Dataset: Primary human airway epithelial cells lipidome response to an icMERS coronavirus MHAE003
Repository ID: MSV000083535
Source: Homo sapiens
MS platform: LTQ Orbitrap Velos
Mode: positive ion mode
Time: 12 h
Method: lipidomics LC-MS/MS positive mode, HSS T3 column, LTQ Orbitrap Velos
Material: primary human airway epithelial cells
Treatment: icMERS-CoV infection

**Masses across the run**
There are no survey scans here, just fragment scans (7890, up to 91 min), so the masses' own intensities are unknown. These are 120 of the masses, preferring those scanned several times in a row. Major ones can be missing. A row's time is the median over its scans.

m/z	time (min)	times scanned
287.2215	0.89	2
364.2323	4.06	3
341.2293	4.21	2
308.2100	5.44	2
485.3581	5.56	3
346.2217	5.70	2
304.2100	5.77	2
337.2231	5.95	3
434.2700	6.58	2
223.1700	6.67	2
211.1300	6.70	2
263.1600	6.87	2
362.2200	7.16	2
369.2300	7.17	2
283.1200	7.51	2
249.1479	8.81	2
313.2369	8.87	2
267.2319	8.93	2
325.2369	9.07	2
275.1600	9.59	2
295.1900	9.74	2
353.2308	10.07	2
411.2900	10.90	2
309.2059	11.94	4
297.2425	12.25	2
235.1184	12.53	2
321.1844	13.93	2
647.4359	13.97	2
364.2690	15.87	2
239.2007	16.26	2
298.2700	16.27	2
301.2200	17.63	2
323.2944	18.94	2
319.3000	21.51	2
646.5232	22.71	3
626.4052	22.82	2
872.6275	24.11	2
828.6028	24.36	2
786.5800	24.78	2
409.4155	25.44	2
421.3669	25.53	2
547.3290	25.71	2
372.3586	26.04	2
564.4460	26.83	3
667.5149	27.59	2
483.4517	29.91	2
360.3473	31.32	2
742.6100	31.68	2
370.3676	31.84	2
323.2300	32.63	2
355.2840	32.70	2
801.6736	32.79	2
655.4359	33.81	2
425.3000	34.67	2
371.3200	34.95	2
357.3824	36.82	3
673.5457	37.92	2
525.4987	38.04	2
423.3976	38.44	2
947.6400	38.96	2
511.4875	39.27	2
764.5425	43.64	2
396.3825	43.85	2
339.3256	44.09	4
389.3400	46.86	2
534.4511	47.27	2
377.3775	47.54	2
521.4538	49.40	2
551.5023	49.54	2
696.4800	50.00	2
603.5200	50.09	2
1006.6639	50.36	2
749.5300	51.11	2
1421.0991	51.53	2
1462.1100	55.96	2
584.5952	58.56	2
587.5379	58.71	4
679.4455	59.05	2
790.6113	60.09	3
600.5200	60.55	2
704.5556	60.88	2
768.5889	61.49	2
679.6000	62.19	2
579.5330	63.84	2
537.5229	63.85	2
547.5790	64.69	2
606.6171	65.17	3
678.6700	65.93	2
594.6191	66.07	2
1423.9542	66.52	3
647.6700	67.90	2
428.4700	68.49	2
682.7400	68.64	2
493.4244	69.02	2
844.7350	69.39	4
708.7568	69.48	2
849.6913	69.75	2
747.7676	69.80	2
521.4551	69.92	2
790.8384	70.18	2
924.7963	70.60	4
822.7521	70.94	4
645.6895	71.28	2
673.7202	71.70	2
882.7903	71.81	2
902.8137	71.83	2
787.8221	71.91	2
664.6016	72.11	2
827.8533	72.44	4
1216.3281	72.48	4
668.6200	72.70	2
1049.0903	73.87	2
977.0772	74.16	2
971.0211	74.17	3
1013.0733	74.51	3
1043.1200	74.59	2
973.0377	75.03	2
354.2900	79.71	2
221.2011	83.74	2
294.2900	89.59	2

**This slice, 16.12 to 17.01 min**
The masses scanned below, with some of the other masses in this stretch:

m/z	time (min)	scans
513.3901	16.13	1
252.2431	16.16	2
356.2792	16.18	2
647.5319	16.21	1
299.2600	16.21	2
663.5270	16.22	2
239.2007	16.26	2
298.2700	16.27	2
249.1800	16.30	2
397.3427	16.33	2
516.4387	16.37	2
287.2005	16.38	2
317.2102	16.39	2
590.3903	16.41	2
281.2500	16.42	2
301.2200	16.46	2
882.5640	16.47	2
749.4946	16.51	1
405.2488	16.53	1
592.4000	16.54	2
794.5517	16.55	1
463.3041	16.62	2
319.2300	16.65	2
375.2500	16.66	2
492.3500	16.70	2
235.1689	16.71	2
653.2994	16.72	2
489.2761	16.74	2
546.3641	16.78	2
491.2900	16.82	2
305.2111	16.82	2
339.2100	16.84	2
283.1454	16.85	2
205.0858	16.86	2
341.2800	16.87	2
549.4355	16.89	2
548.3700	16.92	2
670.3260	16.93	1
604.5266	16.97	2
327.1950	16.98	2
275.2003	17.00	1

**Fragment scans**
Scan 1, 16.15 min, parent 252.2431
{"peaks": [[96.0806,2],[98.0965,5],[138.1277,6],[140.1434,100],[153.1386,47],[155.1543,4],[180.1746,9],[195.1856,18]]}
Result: Likely formula C15H29N3 ([M+H]+, ion C15H30N3+). Estimated probability 0.98.
Peaks:
- 98.0965 C6H12N+
- 138.1277 C9H16N+
- 140.1434 C9H18N+
- 153.1386 C9H17N2+ (loss of C6H13N)
- 180.1746 C12H22N+ (loss of C3H8N2)
- 195.1856 C12H23N2+ (loss of C3H7N)

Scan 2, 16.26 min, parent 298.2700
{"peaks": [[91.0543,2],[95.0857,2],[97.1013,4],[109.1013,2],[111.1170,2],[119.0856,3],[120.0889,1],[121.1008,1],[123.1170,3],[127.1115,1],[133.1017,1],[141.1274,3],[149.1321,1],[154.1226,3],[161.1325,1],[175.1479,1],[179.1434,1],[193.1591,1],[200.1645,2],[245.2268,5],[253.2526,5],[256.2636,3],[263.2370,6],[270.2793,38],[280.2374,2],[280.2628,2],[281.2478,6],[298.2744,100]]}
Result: By mass alone: 97.1013 C7H13+, 95.0857 C7H11+, 91.0543 C7H7+.

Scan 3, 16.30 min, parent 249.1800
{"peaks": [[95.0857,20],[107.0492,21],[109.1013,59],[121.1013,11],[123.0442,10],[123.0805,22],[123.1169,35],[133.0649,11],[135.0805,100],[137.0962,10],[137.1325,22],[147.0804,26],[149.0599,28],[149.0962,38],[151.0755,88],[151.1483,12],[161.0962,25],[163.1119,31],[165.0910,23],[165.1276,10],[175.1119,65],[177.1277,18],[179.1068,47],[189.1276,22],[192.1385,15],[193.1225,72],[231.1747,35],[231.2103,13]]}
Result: Not annotated.

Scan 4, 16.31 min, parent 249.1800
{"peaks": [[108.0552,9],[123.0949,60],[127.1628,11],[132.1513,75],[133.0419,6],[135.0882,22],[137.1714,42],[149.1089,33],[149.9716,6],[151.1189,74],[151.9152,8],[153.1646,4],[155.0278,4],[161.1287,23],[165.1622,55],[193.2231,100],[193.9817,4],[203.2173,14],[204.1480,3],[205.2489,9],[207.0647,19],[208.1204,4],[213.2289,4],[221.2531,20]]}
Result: By mass alone: 161.1287 C7H17N2O2+, 108.0552 C5H6N3+.

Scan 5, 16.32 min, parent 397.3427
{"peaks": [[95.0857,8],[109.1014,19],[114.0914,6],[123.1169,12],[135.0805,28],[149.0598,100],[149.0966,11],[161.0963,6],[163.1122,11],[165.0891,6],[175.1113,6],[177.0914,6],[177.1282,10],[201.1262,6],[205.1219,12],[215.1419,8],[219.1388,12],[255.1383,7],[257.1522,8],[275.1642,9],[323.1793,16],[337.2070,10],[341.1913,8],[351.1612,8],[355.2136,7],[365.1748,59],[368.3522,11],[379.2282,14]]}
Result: By mass alone: 163.1122 C11H15O+, 149.0966 C10H13O+, 135.0805 C9H11O+, 123.1169 C9H15+, 114.0914 C6H12NO+, 109.1014 C8H13+, 95.0857 C7H11+.

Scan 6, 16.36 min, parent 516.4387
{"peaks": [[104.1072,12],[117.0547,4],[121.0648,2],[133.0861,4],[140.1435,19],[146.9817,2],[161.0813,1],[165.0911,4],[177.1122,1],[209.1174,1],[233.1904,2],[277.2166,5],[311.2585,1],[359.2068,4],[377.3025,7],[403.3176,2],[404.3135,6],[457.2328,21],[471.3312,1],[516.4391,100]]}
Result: By mass alone: 140.1435 C9H18N+, 133.0861 C6H13O3+, 121.0648 C8H9O+, 117.0547 C5H9O3+, 104.1072 C5H14NO+. Possible markers: 133.0861 (polyethylene glycol unit), 104.1072 (choline).

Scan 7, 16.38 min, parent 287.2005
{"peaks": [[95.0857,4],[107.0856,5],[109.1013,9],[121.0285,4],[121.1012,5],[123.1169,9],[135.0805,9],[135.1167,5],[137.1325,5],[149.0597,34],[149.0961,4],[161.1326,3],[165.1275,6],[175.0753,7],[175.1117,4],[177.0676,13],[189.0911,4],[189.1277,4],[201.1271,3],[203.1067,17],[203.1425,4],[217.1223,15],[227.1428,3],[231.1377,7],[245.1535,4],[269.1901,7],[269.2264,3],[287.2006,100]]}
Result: The ion is C19H27O2+. Estimated probability 0.93.
Peaks:
- 95.0857 C7H11+
- 107.0856 C8H11+
- 109.1013 C8H13+
- 121.0285 C7H5O2+
- 121.1012 C9H13+
- 123.1169 C9H15+
- 135.0805 C9H11O+
- 135.1167 C10H15+
- 137.1325 C10H17+
- 149.0597 C9H9O2+
- 149.0961 C10H13O+
- 161.1326 C12H17+
- 165.1275 C11H17O+
- 175.0753 C11H11O2+
- 175.1117 C12H15O+
- 189.0911 C12H13O2+ (loss of C7H14)
- 189.1277 C13H17O+ (loss of C6H10O)
- 201.1271 C14H17O+ (loss of C5H10O)
- 203.1067 C13H15O2+ (loss of C6H12)
- 203.1425 C14H19O+ (loss of C5H8O)
- 217.1223 C14H17O2+ (loss of C5H10)
- 227.1428 C16H19O+ (loss of C3H8O)
- 231.1377 C15H19O2+ (loss of C4H8)
- 245.1535 C16H21O2+ (loss of C3H6)
- 269.1901 C19H25O+ (loss of H2O)
- 287.2006 C19H27O2+ (precursor)

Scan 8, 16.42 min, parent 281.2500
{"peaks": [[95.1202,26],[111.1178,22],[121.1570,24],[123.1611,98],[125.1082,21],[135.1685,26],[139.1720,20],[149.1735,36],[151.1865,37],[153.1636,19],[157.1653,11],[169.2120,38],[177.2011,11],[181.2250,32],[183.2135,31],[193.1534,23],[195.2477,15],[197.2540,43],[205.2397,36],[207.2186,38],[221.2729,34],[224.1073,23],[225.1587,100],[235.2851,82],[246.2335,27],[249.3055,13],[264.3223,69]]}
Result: No annotation.

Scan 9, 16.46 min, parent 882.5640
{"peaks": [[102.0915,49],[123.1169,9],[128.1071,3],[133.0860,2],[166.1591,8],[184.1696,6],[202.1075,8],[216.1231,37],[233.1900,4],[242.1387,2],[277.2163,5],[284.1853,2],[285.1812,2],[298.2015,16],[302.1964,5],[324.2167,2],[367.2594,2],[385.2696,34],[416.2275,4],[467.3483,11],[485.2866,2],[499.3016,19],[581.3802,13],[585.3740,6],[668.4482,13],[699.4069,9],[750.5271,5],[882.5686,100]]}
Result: Mass differences fit C5H8O4 to 750.5271. By mass alone: 166.1591 C11H20N+, 128.1071 C7H14NO+, 123.1169 C9H15+, 102.0915 C5H12NO+.

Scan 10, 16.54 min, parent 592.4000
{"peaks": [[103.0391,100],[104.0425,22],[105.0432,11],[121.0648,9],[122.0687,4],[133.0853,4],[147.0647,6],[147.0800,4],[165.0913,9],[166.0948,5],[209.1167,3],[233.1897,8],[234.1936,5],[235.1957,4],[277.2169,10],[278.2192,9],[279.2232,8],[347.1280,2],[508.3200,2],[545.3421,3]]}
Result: By mass alone: 121.0648 C8H9O+, 103.0391 C4H7O3+.

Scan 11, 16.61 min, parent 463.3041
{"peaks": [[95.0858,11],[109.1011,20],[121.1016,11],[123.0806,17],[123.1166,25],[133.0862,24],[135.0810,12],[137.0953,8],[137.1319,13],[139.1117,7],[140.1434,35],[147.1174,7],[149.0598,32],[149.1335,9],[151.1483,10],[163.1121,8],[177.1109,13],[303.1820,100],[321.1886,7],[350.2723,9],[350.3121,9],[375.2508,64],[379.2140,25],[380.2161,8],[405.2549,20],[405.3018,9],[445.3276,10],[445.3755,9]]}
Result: By mass alone: 163.1121 C11H15O+, 151.1483 C11H19+, 147.1174 C11H15+, 140.1434 C9H18N+, 139.1117 C9H15O+, 137.1319 C10H17+, 135.0810 C9H11O+, 133.0862 C6H13O3+, 123.1166 C9H15+, 123.0806 C8H11O+, 121.1016 C9H13+, 109.1011 C8H13+, 95.0858 C7H11+. Possible markers: 133.0862 (polyethylene glycol unit).

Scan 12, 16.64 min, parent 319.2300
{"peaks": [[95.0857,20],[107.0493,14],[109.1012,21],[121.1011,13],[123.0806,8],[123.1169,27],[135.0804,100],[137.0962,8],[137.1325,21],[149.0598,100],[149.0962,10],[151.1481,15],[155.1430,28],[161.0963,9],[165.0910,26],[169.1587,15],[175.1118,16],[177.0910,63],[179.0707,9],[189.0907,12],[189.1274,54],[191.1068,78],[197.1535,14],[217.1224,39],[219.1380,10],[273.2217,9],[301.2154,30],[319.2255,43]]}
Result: By mass alone: 109.1012 C8H13+, 107.0493 C7H7O+, 95.0857 C7H11+.

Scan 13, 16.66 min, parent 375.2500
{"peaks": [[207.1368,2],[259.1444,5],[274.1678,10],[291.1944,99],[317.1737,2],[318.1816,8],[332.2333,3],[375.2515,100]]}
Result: Ion formula probably C21H36NaO4+. This ion alone may not settle the call. Estimated probability 0.55.

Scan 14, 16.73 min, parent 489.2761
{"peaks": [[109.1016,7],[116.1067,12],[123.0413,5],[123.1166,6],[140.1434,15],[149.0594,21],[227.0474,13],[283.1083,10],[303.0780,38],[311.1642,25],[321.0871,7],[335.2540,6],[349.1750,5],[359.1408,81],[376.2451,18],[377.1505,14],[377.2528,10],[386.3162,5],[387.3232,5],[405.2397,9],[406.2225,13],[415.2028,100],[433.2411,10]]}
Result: By mass alone: 140.1434 C9H18N+, 123.1166 C9H15+, 109.1016 C8H13+.

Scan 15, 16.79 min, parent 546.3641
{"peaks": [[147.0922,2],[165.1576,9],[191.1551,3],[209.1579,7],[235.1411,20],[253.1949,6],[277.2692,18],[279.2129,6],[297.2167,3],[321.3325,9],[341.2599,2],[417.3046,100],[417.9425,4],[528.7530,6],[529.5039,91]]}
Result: The ion is C28H52NO9+. This scan alone may not settle the call.

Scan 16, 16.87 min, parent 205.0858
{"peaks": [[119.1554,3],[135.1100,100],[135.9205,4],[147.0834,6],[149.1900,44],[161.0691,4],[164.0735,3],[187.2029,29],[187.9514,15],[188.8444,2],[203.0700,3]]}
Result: Ion formula probably C12H13O3+. This scan alone may not settle the call. Some main peaks are unassigned, so the spectrum may be mixed.

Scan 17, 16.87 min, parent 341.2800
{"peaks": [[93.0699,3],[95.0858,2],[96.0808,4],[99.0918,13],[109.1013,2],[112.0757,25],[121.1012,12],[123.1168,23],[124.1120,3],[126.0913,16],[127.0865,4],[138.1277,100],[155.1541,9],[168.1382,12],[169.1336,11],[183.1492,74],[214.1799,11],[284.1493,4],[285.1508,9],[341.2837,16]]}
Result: Ion formula probably C19H37N2O3+. Estimated probability 0.63.
Peaks:
- 96.0808 C6H10N+
- 99.0918 C5H11N2+
- 112.0757 C6H10NO+
- 121.1012 C9H13+
- 123.1168 C9H15+
- 126.0913 C7H12NO+
- 127.0865 C6H11N2O+
- 138.1277 C9H16N+
- 155.1541 C9H19N2+
- 168.1382 C10H18NO+
- 169.1336 C9H17N2O+
- 183.1492 C10H19N2O+
- 214.1799 C12H24NO2+
- 341.2837 C19H37N2O3+ (precursor)

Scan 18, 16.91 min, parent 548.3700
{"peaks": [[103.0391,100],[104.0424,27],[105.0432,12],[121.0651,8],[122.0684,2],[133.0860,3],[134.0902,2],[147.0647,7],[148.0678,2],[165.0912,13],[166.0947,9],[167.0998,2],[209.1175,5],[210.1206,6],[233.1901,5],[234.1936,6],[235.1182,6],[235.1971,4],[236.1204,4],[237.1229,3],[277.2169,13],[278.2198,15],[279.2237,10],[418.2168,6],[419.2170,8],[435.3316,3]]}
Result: Ion formula probably C28H55NO7P+. This scan alone may not settle the call. Estimated probability 0.69.
Peaks:
- 103.0391 C4H7O3+
- 121.0651 C8H9O+
- 147.0647 C6H11O4+
- 165.0912 C10H13O2+
- 209.1175 C12H17O3+
- 233.1901 C16H25O+
- 277.2169 C18H29O2+

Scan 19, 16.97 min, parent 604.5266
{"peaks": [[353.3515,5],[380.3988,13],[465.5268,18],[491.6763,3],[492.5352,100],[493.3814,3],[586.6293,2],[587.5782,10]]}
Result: Likely inorganic or metal-containing ion. This scan alone may not settle the call. Estimated probability 0.78.

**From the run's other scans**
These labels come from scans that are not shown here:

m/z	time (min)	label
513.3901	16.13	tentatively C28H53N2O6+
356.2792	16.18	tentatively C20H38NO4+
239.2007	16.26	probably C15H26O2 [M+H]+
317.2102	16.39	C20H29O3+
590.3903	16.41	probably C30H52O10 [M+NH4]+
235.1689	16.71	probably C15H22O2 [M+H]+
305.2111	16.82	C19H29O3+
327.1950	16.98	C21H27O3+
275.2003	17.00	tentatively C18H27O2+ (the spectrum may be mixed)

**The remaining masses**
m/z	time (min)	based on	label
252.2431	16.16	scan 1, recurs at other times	probably C15H29N3 [M+H]+ (perhaps background, or a peak's tail)
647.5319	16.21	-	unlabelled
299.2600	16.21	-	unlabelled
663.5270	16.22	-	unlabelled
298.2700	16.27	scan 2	unlabelled
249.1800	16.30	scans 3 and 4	unlabelled
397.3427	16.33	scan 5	unlabelled
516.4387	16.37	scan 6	unlabelled
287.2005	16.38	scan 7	C19H27O2+
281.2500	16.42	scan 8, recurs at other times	unlabelled (perhaps background, or a peak's tail)
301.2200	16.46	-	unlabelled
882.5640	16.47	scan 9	unlabelled
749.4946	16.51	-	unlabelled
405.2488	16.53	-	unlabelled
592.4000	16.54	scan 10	unlabelled
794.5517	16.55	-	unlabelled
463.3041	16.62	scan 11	unlabelled
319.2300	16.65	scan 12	unlabelled
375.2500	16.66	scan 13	tentatively C21H36NaO4+
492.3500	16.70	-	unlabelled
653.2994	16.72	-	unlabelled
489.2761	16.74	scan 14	unlabelled
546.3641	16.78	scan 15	probably C28H52NO9+
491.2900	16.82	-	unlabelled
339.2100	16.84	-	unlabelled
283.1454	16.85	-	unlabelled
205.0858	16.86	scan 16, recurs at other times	tentatively C12H13O3+ (the spectrum may be mixed) (perhaps background, or a peak's tail)
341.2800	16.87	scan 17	tentatively C19H37N2O3+
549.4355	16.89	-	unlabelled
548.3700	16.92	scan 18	tentatively C28H55NO7P+
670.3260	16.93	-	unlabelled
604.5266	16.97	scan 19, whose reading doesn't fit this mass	unlabelled